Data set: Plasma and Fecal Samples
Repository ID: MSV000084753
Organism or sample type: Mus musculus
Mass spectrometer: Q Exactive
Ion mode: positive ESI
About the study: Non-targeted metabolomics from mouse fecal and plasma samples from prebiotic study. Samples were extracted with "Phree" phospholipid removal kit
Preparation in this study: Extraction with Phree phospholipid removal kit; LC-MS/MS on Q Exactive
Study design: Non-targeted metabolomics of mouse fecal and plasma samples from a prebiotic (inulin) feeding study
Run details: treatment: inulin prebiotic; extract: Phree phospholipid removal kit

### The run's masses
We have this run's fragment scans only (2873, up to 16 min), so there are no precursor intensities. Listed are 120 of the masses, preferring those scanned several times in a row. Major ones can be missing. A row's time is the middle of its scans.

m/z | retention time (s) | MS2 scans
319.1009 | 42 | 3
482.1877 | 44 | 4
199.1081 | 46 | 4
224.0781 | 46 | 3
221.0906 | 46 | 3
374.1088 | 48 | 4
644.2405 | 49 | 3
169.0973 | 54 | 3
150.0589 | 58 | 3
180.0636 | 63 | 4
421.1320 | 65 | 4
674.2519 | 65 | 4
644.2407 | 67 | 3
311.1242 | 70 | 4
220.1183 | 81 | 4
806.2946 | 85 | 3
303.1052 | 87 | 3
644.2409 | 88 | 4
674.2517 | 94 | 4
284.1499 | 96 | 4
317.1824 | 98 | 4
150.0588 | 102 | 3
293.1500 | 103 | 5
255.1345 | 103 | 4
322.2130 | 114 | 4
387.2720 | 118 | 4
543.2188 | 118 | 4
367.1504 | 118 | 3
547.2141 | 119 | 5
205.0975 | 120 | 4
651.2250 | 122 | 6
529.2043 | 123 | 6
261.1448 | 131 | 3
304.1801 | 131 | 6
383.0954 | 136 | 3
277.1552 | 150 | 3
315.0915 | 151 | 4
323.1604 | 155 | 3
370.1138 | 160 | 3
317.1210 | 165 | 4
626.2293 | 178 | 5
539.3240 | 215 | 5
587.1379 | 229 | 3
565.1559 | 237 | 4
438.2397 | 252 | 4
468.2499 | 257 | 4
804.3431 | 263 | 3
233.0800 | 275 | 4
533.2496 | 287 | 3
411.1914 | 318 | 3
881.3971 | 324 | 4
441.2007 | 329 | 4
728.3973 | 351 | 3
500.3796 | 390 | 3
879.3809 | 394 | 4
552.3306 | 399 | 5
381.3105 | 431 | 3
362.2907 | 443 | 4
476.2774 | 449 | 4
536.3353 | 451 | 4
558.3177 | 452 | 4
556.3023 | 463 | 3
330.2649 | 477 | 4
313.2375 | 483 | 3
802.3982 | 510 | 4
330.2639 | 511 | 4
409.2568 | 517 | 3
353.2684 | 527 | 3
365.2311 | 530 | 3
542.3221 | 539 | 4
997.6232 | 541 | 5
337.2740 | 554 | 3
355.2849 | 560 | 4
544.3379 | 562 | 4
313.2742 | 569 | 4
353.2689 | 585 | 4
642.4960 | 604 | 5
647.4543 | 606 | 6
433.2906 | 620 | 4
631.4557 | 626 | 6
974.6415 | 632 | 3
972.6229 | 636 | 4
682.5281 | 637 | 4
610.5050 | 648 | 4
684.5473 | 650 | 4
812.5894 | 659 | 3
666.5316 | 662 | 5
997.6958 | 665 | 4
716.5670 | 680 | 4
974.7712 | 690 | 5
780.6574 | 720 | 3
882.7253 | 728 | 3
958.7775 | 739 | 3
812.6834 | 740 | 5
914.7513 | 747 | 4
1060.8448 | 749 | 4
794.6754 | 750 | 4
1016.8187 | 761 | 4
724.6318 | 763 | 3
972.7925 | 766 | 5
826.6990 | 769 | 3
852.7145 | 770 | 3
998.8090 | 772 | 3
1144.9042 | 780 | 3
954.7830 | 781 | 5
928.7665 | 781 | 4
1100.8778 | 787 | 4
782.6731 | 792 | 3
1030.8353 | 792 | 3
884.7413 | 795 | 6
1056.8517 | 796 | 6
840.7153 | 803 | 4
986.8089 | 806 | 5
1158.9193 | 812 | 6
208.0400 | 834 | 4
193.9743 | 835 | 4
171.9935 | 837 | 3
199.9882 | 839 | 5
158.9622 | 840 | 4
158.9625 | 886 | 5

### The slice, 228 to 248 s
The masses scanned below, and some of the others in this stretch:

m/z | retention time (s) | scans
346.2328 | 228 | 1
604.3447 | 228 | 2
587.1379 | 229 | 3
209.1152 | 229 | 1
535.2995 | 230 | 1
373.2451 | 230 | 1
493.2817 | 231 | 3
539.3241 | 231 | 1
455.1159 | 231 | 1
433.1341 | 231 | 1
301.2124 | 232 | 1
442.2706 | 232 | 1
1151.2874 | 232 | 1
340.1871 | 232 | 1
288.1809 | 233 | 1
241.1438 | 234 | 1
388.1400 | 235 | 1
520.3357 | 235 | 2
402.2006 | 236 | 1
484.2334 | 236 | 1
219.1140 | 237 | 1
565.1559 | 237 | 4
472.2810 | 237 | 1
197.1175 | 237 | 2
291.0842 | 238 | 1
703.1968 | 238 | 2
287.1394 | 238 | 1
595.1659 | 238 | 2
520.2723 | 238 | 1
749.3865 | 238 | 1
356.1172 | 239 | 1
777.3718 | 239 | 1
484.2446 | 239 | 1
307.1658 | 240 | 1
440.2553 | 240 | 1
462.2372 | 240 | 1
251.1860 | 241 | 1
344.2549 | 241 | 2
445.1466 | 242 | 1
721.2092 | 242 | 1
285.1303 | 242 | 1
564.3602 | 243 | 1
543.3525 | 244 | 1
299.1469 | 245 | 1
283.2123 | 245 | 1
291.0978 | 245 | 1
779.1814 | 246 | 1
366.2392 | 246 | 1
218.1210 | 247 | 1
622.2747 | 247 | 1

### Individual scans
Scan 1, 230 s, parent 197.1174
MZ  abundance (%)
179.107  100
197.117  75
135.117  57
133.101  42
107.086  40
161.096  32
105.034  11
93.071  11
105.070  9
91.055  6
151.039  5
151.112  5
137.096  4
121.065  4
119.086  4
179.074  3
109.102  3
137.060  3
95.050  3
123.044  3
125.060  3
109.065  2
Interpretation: Loliolide, C11H16O3, [M+H]+, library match (level 2). SMILES C1(=O)C=C2C(C)(C)CC(O)CC2(C)O1. (Organoheterocyclic compounds > Benzofurans).
Annotated peaks:
91.055 = C7H7+ (C4H10O3 lost)
93.071 = C7H9+ (C4H8O3 lost)
95.050 = C6H7O+ (C5H10O2 lost)
105.070 = C8H9+ (C3H8O3 lost)
107.086 = C8H11+ (C3H6O3 lost)
109.065 = C7H9O+ (C4H8O2 lost)
109.102 = C8H13+ (C3H4O3 lost)
119.086 = C9H11+ (C2H6O3 lost)
121.065 = C8H9O+ (C3H8O2 lost)
123.044 = C7H7O2+ (C4H10O lost)
133.101 = C10H13+ (CH2O2 + H2O lost)
135.117 = C10H15+ (CH2O3 lost)
137.060 = C8H9O2+ (C3H8O lost)
137.096 = C9H13O+ (C2H4O2 lost)
151.112 = C10H15O+ (CH2O2 lost)
161.096 = C11H13O+ (2 H2O lost)
179.107 = C11H15O2+ (H2O lost)
197.117 = C11H17O3+ (precursor)

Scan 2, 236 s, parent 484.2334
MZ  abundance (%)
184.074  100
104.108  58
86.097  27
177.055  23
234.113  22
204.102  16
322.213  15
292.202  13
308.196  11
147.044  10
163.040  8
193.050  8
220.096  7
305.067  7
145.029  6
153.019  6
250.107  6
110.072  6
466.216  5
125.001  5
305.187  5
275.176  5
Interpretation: By mass alone: 104.108 C5H14NO+, 86.097 C5H12N+. Commonly read as 104.108 (choline), though other structures fit.

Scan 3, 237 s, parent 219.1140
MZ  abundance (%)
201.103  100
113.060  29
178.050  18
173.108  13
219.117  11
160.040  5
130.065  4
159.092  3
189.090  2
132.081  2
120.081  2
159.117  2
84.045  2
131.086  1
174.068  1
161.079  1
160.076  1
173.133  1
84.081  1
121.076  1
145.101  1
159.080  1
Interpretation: C12H15N2O2+; most likely C12H14N2O2 as [M+H]+. No structure assigned.
Annotated peaks:
113.060 = C6H9O2+ (C6H6N2 lost)
160.040 = C9H6NO2+ (C3H9N lost)
173.108 = C11H13N2+ (CH2O2 lost)
201.103 = C12H13N2O+ (H2O lost)

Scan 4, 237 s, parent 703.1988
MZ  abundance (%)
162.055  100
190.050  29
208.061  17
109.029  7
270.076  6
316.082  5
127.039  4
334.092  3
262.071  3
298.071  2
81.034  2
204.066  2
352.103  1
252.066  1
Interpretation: By mass alone: 109.029 C6H5O2+. Tentative formulas, best first: C32H35N2O16+ 0.32.

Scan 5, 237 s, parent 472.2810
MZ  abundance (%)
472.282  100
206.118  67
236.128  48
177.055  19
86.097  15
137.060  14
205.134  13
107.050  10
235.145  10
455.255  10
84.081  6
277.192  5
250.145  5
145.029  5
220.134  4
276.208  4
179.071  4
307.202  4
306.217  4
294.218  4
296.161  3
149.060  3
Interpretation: Best ion formula, uncertain: C26H38N3O5+.
Annotated peaks:
84.081 = C5H10N+
86.097 = C5H12N+
107.050 = C7H7O+
137.060 = C8H9O2+
145.029 = C9H5O2+
149.060 = C9H9O2+
177.055 = C10H9O3+
179.071 = C10H11O3+
205.134 = C12H17N2O+
206.118 = C12H16NO2+
220.134 = C13H18NO2+
235.145 = C13H19N2O2+
236.128 = C13H18NO3+
250.145 = C14H20NO3+
276.208 = C16H26N3O+ (C10H12O4 lost)
277.192 = C16H25N2O2+ (C10H13NO3 lost)
294.218 = C16H28N3O2+ (C10H10O3 lost)
296.161 = C14H22N3O4+ (C12H16O lost)
306.217 = C17H28N3O2+ (C9H10O3 lost)
307.202 = C17H27N2O3+ (C9H11NO2 lost)
455.255 = C26H35N2O5+ (NH3 lost)
472.282 = C26H38N3O5+ (precursor)
Ranked candidates for C26H37N3O5 [M+H]+:
COc1cc(CCC(=O)NCCCN(CCCCN)C(=O)CCc2ccc(O)cc2)ccc1O (in silico), p=0.07
COc1cc(CCC(=O)NCCCCNCCCNC(=O)CCc2ccc(O)cc2)ccc1O (in silico), p=0.03
not listed, p=0.90

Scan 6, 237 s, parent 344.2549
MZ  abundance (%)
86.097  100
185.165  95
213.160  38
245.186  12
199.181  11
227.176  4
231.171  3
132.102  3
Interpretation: Tentatively Val-Leu-Ile, CCC(C)C(NC(=O)C(CC(C)C)NC(=O)C(N)C(C)C)C(=O)O or a related isomer (C17H33N3O4, [M+H]+). Likely class: Polypeptides.
Annotated peaks:
86.097 = C5H12N+
185.165 = C10H21N2O+ (C7H13NO3 lost)
199.181 = C11H23N2O+ (C6H11NO3 lost)
213.160 = C11H21N2O2+ (C6H13NO2 lost)
227.176 = C12H23N2O2+ (C5H11NO2 lost)
245.186 = C12H25N2O3+ (C5H9NO lost)

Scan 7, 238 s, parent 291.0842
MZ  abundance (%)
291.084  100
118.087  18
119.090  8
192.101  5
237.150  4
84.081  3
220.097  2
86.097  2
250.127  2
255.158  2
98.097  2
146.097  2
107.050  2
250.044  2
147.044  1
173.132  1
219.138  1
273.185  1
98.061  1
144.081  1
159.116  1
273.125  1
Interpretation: By mass alone: 144.081 C10H10N+, 118.087 C5H12NO2+, 107.050 C7H7O+, 98.097 C6H12N+, 98.061 C5H8NO+, 86.097 C5H12N+, 84.081 C5H10N+. Commonly read as 84.081 (lysine or pipecolate immonium), though other structures fit.

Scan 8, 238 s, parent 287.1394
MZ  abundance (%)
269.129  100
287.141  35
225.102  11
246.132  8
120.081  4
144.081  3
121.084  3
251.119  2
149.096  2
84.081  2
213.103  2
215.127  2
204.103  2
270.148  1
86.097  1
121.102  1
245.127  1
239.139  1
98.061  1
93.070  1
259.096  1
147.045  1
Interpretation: C16H19N2O3+; most likely C16H18N2O3 as [M+H]+. No structure assigned.
Annotated peaks:
120.081 = C8H10N+ (C8H9NO3 lost)
225.102 = C14H13N2O+ (C2H6O2 lost)
269.129 = C16H17N2O2+ (H2O lost)
287.141 = C16H19N2O3+ (precursor)
Ranked candidates for C16H18N2O3 [M+H]+:
CC(O)C(O)CC(O)c1nccc2c1[nH]c1ccccc12, p=0.13
not listed, p=0.87

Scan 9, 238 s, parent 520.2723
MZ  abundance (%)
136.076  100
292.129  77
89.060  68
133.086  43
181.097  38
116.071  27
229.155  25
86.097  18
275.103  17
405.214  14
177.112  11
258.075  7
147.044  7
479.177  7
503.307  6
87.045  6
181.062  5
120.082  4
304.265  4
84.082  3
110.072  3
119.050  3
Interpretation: By mass alone: 116.071 C5H10NO2+, 89.060 C4H9O2+, 87.045 C4H7O2+, 86.097 C5H12N+. Commonly read as 89.060 (polyethylene glycol unit), 86.097 (leucine or isoleucine immonium), though other structures fit.

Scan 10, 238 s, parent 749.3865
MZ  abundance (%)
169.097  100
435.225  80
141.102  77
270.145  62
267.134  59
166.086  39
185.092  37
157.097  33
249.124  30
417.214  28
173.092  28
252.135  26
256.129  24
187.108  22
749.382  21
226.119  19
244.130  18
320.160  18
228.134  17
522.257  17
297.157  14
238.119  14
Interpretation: By mass alone: 173.092 C7H13N2O3+.

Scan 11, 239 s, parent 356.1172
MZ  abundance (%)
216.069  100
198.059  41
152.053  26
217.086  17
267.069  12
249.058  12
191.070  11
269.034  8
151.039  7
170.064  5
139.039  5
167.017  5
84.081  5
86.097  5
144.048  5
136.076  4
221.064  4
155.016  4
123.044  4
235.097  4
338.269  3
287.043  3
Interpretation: C16H22NO6S+; most likely C16H21NO6S as [M+H]+. No structure assigned.
Annotated peaks:
84.081 = C5H10N+
86.097 = C5H12N+
136.076 = C8H10NO+
139.039 = C7H7O3+
144.048 = C6H10NOS+
151.039 = C8H7O3+
152.053 = C8H10NS+
167.017 = C8H7O2S+ (C8H15NO4 lost)
170.064 = C8H12NOS+ (C8H10O5 lost)
191.070 = C11H11O3+ (C5H11NO3S lost)
198.059 = C9H12NO2S+ (C7H10O4 lost)
216.069 = C9H14NO3S+ (C7H8O3 lost)
217.086 = C13H13O3+ (C3H9NO3S lost)
249.058 = C13H13O3S+ (C3H9NO3 lost)
267.069 = C13H15O4S+ (C3H7NO2 lost)

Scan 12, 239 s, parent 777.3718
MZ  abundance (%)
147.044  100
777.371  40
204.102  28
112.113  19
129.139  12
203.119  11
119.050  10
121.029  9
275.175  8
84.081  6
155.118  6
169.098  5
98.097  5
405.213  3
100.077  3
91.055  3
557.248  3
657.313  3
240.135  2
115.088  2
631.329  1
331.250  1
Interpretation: By mass alone: 129.139 C7H17N2+, 112.113 C7H14N+, 84.081 C5H10N+.

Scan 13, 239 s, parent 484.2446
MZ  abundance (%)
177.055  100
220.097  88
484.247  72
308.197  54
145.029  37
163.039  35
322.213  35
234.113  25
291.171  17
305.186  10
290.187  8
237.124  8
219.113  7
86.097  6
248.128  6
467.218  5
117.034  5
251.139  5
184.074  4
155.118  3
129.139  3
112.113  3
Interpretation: Level 3: C26H33N3O6 | [M+H]+ | Caffeoyl,feruloyl-spermidine or isomer | COc1cc(C=CC(=O)NCCCCNCCCNC(=O)C=Cc2ccc(O)c(O)c2)ccc1O. Class: Cinnamic acids and derivatives.
Annotated peaks:
163.039 = C9H7O3+
177.055 = C10H9O3+
220.097 = C12H14NO3+
248.128 = C14H18NO3+
291.171 = C16H23N2O3+ (C10H11NO3 lost)
308.197 = C16H26N3O3+ (C10H8O3 lost)
322.213 = C17H28N3O3+ (C9H6O3 lost)
484.247 = C26H34N3O6+ (precursor)

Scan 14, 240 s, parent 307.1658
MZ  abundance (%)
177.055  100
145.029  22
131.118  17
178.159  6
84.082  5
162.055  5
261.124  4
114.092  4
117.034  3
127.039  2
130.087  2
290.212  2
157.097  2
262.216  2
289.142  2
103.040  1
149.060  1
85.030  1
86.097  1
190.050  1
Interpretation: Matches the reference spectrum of N-(4-acetamidobutyl)-3-(4-hydroxy-3-methoxyphenyl)prop-2-enamide. Formula C16H22N2O4, ion [M+H]+, structure COc1cc(C=CC(=O)NCCCCNC(C)=O)ccc1O. (Phenylpropanoids and polyketides > Cinnamic acids and derivatives).
Annotated peaks:
114.092 = C6H12NO+ (*CCCCNC(C)=O)
117.034 = C8H5O+ (C8H18N2O3 lost)
131.118 = C6H15N2O+ (*NCCCCNC(C)=O)
145.029 = C9H5O2+ (C7H18N2O2 lost)
149.060 = C9H9O2+ (*C=Cc1ccc(O)c(OC)c1)
157.097 = C7H13N2O2+ (*C(=O)NCCCCNC(C)=O)
177.055 = C10H9O3+ feruloyl acylium

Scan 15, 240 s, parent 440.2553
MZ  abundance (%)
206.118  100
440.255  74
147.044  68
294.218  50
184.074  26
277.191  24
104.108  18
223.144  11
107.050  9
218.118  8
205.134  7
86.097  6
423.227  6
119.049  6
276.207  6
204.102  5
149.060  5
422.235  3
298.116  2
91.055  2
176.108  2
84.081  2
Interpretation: C25H34N3O4+; most likely C25H33N3O4 as [M+H]+. No structure assigned.
Annotated peaks:
86.097 = C5H12N+
104.108 = C5H14NO+
107.050 = C7H7O+
119.049 = C8H7O+
147.044 = C9H7O2+
149.060 = C9H9O2+
204.102 = C12H14NO2+
205.134 = C12H17N2O+
206.118 = C12H16NO2+
218.118 = C13H16NO2+
223.144 = C12H19N2O2+
276.207 = C16H26N3O+ (C9H8O3 lost)
277.191 = C16H25N2O2+ (C9H9NO2 lost)
294.218 = C16H28N3O2+ (C9H6O2 lost)
423.227 = C25H31N2O4+ (NH3 lost)
440.255 = C25H34N3O4+ (precursor)
Ranked candidates for C25H33N3O4 [M+H]+:
O=C(C=Cc1ccc(O)cc1)NCCCCNCCCNC(=O)CCc1ccc(O)cc1 (in silico), p=0.06
NCCCCN(CCCNC(=O)CCc1ccc(O)cc1)C(=O)C=Cc1ccc(O)cc1 (in silico), p=0.04
not listed, p=0.90

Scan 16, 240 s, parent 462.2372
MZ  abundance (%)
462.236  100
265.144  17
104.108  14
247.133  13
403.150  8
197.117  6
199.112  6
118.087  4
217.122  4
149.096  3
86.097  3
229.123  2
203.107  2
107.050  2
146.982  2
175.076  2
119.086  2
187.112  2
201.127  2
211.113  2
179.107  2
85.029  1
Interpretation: Comes out with scan 15, and the two masses fit one molecule, C25H33N3O4, as [M+H]+ there and [M+Na]+ here. So this ion is probably C25H33N3NaO4+.
Annotated peaks:
85.029 = C4H5O2+
86.097 = C5H12N+
104.108 = C5H14NO+
107.050 = C7H7O+
118.087 = C5H12NO2+
119.086 = C9H11+
149.096 = C10H13O+
175.076 = C11H11O2+
179.107 = C11H15O2+
187.112 = C13H15O+
197.117 = C11H17O3+
199.112 = C14H15O+
201.127 = C14H17O+
203.107 = C13H15O2+
211.113 = C15H15O+
217.122 = C14H17O2+
229.123 = C15H17O2+
247.133 = C15H19O3+
265.144 = C15H21O4+ (C10H12N3Na lost)
462.236 = C25H33N3NaO4+ (precursor)

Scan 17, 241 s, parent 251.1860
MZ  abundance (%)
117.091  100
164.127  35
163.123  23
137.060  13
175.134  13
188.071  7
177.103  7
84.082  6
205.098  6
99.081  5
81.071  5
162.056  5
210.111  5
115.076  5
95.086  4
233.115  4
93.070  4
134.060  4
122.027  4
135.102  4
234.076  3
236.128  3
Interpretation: Best ion formula, uncertain: C12H27O5+.
Annotated peaks:
81.071 = C6H9+
95.086 = C7H11+
99.081 = C6H11O+
115.076 = C6H11O2+
117.091 = C6H13O2+ (C6H14O3 lost)
175.134 = C9H19O3+ (C3H8O2 lost)
Ranked candidates for C12H26O5 [M+H]+:
Tetrapropylene glycol, CC(O)COC(C)COC(C)COC(C)CO, p=0.14
CC(O)COC(C)COCC(C)OCC(C)O, p=0.04
3,6,9,12,15-Pentaoxaheptadecane, CCOCCOCCOCCOCCOCC, p=0.03
not listed, p=0.79

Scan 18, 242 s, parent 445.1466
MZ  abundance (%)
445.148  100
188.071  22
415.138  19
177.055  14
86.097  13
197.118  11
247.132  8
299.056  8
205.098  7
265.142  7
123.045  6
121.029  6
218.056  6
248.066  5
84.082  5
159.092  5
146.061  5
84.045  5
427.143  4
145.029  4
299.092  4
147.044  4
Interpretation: Mass differences fit CH2O to 415.138. By mass alone: 159.092 C10H11N2+, 123.045 C7H7O2+, 86.097 C5H12N+, 84.082 C5H10N+, 84.045 C4H6NO+. Commonly read as 159.092 (tryptophan immonium), 86.097 (leucine or isoleucine immonium), 84.082 (lysine or pipecolate immonium), though other structures fit. Tentative formulas, best first: C19H21N6O7+ 0.15.

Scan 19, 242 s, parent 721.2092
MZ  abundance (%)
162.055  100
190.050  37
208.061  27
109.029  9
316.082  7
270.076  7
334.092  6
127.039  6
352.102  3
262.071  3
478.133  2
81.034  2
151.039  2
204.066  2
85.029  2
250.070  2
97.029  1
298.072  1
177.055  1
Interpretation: By mass alone: 127.039 C6H7O3+, 109.029 C6H5O2+. Tentative formulas, best first: C32H37N2O17+ 0.10.

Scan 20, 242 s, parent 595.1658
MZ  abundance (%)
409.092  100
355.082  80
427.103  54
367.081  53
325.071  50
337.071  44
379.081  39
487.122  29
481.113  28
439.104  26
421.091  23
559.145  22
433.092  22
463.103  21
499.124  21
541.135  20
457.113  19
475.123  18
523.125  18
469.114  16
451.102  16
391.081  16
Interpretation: The ion is C27H31O15+.
Annotated peaks:
325.071 = C18H13O6+
337.071 = C19H13O6+
355.082 = C19H15O7+
367.081 = C20H15O7+
427.103 = C22H19O9+ (C5H12O6 lost)
433.092 = C24H17O8+
451.102 = C24H19O9+
457.113 = C23H21O10+ (C4H10O5 lost)
463.103 = C25H19O9+
469.114 = C24H21O10+
475.123 = C23H23O11+ (C4H8O4 lost)
481.113 = C25H21O10+
499.124 = C25H23O11+
523.125 = C27H23O11+
541.135 = C27H25O12+ (3 H2O lost)
559.145 = C27H27O13+ (2 H2O lost)

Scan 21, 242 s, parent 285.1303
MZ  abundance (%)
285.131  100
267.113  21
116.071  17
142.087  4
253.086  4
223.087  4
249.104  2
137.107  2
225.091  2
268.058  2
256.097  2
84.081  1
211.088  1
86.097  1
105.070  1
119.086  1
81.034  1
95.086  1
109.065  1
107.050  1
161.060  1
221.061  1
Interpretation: Best ion formula, uncertain: C12H22NaO6+. A better scan would help confirm this.

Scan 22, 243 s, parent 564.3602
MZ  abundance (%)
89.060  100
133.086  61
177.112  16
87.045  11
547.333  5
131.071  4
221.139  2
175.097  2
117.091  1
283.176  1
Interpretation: [M+NH4]+, C24H50O13, OCCOCCOCCOCCOCCOCCOCCOCCOCCOCCOCCOCCO, dodecaethylene glycol [level 2]. (Organooxygen compounds).
Annotated peaks:
87.045 = C4H7O2+
89.060 = C4H9O2+ (*CCOCCO)
117.091 = C6H13O2+
131.071 = C6H11O3+
133.086 = C6H13O3+ (*CCOCCOCCO)
175.097 = C8H15O4+
177.112 = C8H17O4+ (*CCOCCOCCOCCO)
221.139 = C10H21O5+ (*CCOCCOCCOCCOCCO)
547.333 = C24H51O13+ (NH3 lost)

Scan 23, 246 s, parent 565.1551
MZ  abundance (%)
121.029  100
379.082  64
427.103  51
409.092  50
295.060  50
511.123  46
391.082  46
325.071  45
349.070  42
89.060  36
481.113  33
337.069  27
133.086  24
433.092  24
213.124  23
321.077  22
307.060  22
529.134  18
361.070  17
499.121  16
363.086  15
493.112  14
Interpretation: Mass differences fit 2 H2O to 529.134, 3 H2O to 511.123. By mass alone: 133.086 C6H13O3+, 89.060 C4H9O2+. Commonly read as 133.086 (polyethylene glycol unit), 89.060 (polyethylene glycol unit), though other structures fit.

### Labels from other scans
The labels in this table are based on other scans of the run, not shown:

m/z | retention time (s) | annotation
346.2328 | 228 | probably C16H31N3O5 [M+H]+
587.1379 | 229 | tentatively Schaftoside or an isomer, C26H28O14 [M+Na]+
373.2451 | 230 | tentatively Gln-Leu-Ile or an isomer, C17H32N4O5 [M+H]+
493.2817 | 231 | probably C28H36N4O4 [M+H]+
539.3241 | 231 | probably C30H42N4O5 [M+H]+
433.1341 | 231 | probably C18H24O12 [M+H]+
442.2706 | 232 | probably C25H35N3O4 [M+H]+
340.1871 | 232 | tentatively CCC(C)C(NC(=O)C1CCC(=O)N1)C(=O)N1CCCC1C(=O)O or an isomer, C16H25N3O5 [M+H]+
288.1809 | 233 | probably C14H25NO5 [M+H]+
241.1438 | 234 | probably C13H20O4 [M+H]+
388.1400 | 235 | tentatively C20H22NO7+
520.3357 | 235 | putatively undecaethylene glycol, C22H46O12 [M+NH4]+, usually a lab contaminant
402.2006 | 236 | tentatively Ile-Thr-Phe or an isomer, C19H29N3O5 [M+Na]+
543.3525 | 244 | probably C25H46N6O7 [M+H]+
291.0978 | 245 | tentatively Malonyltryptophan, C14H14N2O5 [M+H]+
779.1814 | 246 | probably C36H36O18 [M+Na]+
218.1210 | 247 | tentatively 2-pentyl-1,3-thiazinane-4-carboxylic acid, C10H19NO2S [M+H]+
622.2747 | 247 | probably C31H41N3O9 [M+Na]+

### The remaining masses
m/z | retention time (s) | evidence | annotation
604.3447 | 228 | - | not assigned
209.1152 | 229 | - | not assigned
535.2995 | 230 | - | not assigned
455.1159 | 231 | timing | probably [M+Na]+ of the molecule that gives 433.1341 (C18H24O12)
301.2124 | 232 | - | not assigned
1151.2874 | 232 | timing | probably [2M+Na]+ of the molecule that gives 587.1379 (tentatively Schaftoside or an isomer)
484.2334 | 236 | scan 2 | not assigned
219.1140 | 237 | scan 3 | probably C12H14N2O2 [M+H]+
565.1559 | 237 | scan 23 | not assigned
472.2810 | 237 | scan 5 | tentatively C26H38N3O5+
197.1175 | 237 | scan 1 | putatively Loliolide, C11H16O3 [M+H]+
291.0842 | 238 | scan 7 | not assigned
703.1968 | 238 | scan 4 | not assigned
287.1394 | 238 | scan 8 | probably C16H18N2O3 [M+H]+
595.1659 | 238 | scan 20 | C27H31O15+
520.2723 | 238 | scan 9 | not assigned
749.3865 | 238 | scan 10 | not assigned
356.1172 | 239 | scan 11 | probably C16H21NO6S [M+H]+
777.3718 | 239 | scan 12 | not assigned
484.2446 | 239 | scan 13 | tentatively Caffeoyl,feruloyl-spermidine or an isomer, C26H33N3O6 [M+H]+
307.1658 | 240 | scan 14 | putatively N-(4-acetamidobutyl)-3-(4-hydroxy-3-methoxyphenyl)prop-2-enamide, C16H22N2O4 [M+H]+
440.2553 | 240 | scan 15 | probably C25H33N3O4 [M+H]+
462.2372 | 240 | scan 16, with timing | probably [M+Na]+ of the molecule that gives 440.2553 (C25H33N3O4)
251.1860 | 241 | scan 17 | tentatively C12H27O5+
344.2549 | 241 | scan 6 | tentatively Val-Leu-Ile or an isomer, C17H33N3O4 [M+H]+
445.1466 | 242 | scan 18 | not assigned
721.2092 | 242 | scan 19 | not assigned
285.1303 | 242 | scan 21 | tentatively C12H22NaO6+
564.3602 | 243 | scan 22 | putatively dodecaethylene glycol, C24H50O13 [M+NH4]+, usually a lab contaminant
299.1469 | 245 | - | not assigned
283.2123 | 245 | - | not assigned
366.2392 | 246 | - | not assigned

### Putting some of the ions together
- At 229 s, 2 masses probably come from one molecule, tentatively Schaftoside or an isomer (C26H28O14): 587.1379 [M+Na]+ and 1151.2874 [2M+Na]+.
- At 231 s, 2 masses probably come from one molecule, C18H24O12: 433.1341 [M+H]+ and 455.1159 [M+Na]+.
- At 240 s, 2 masses probably come from one molecule, C25H33N3O4: 440.2553 [M+H]+ and 462.2372 [M+Na]+.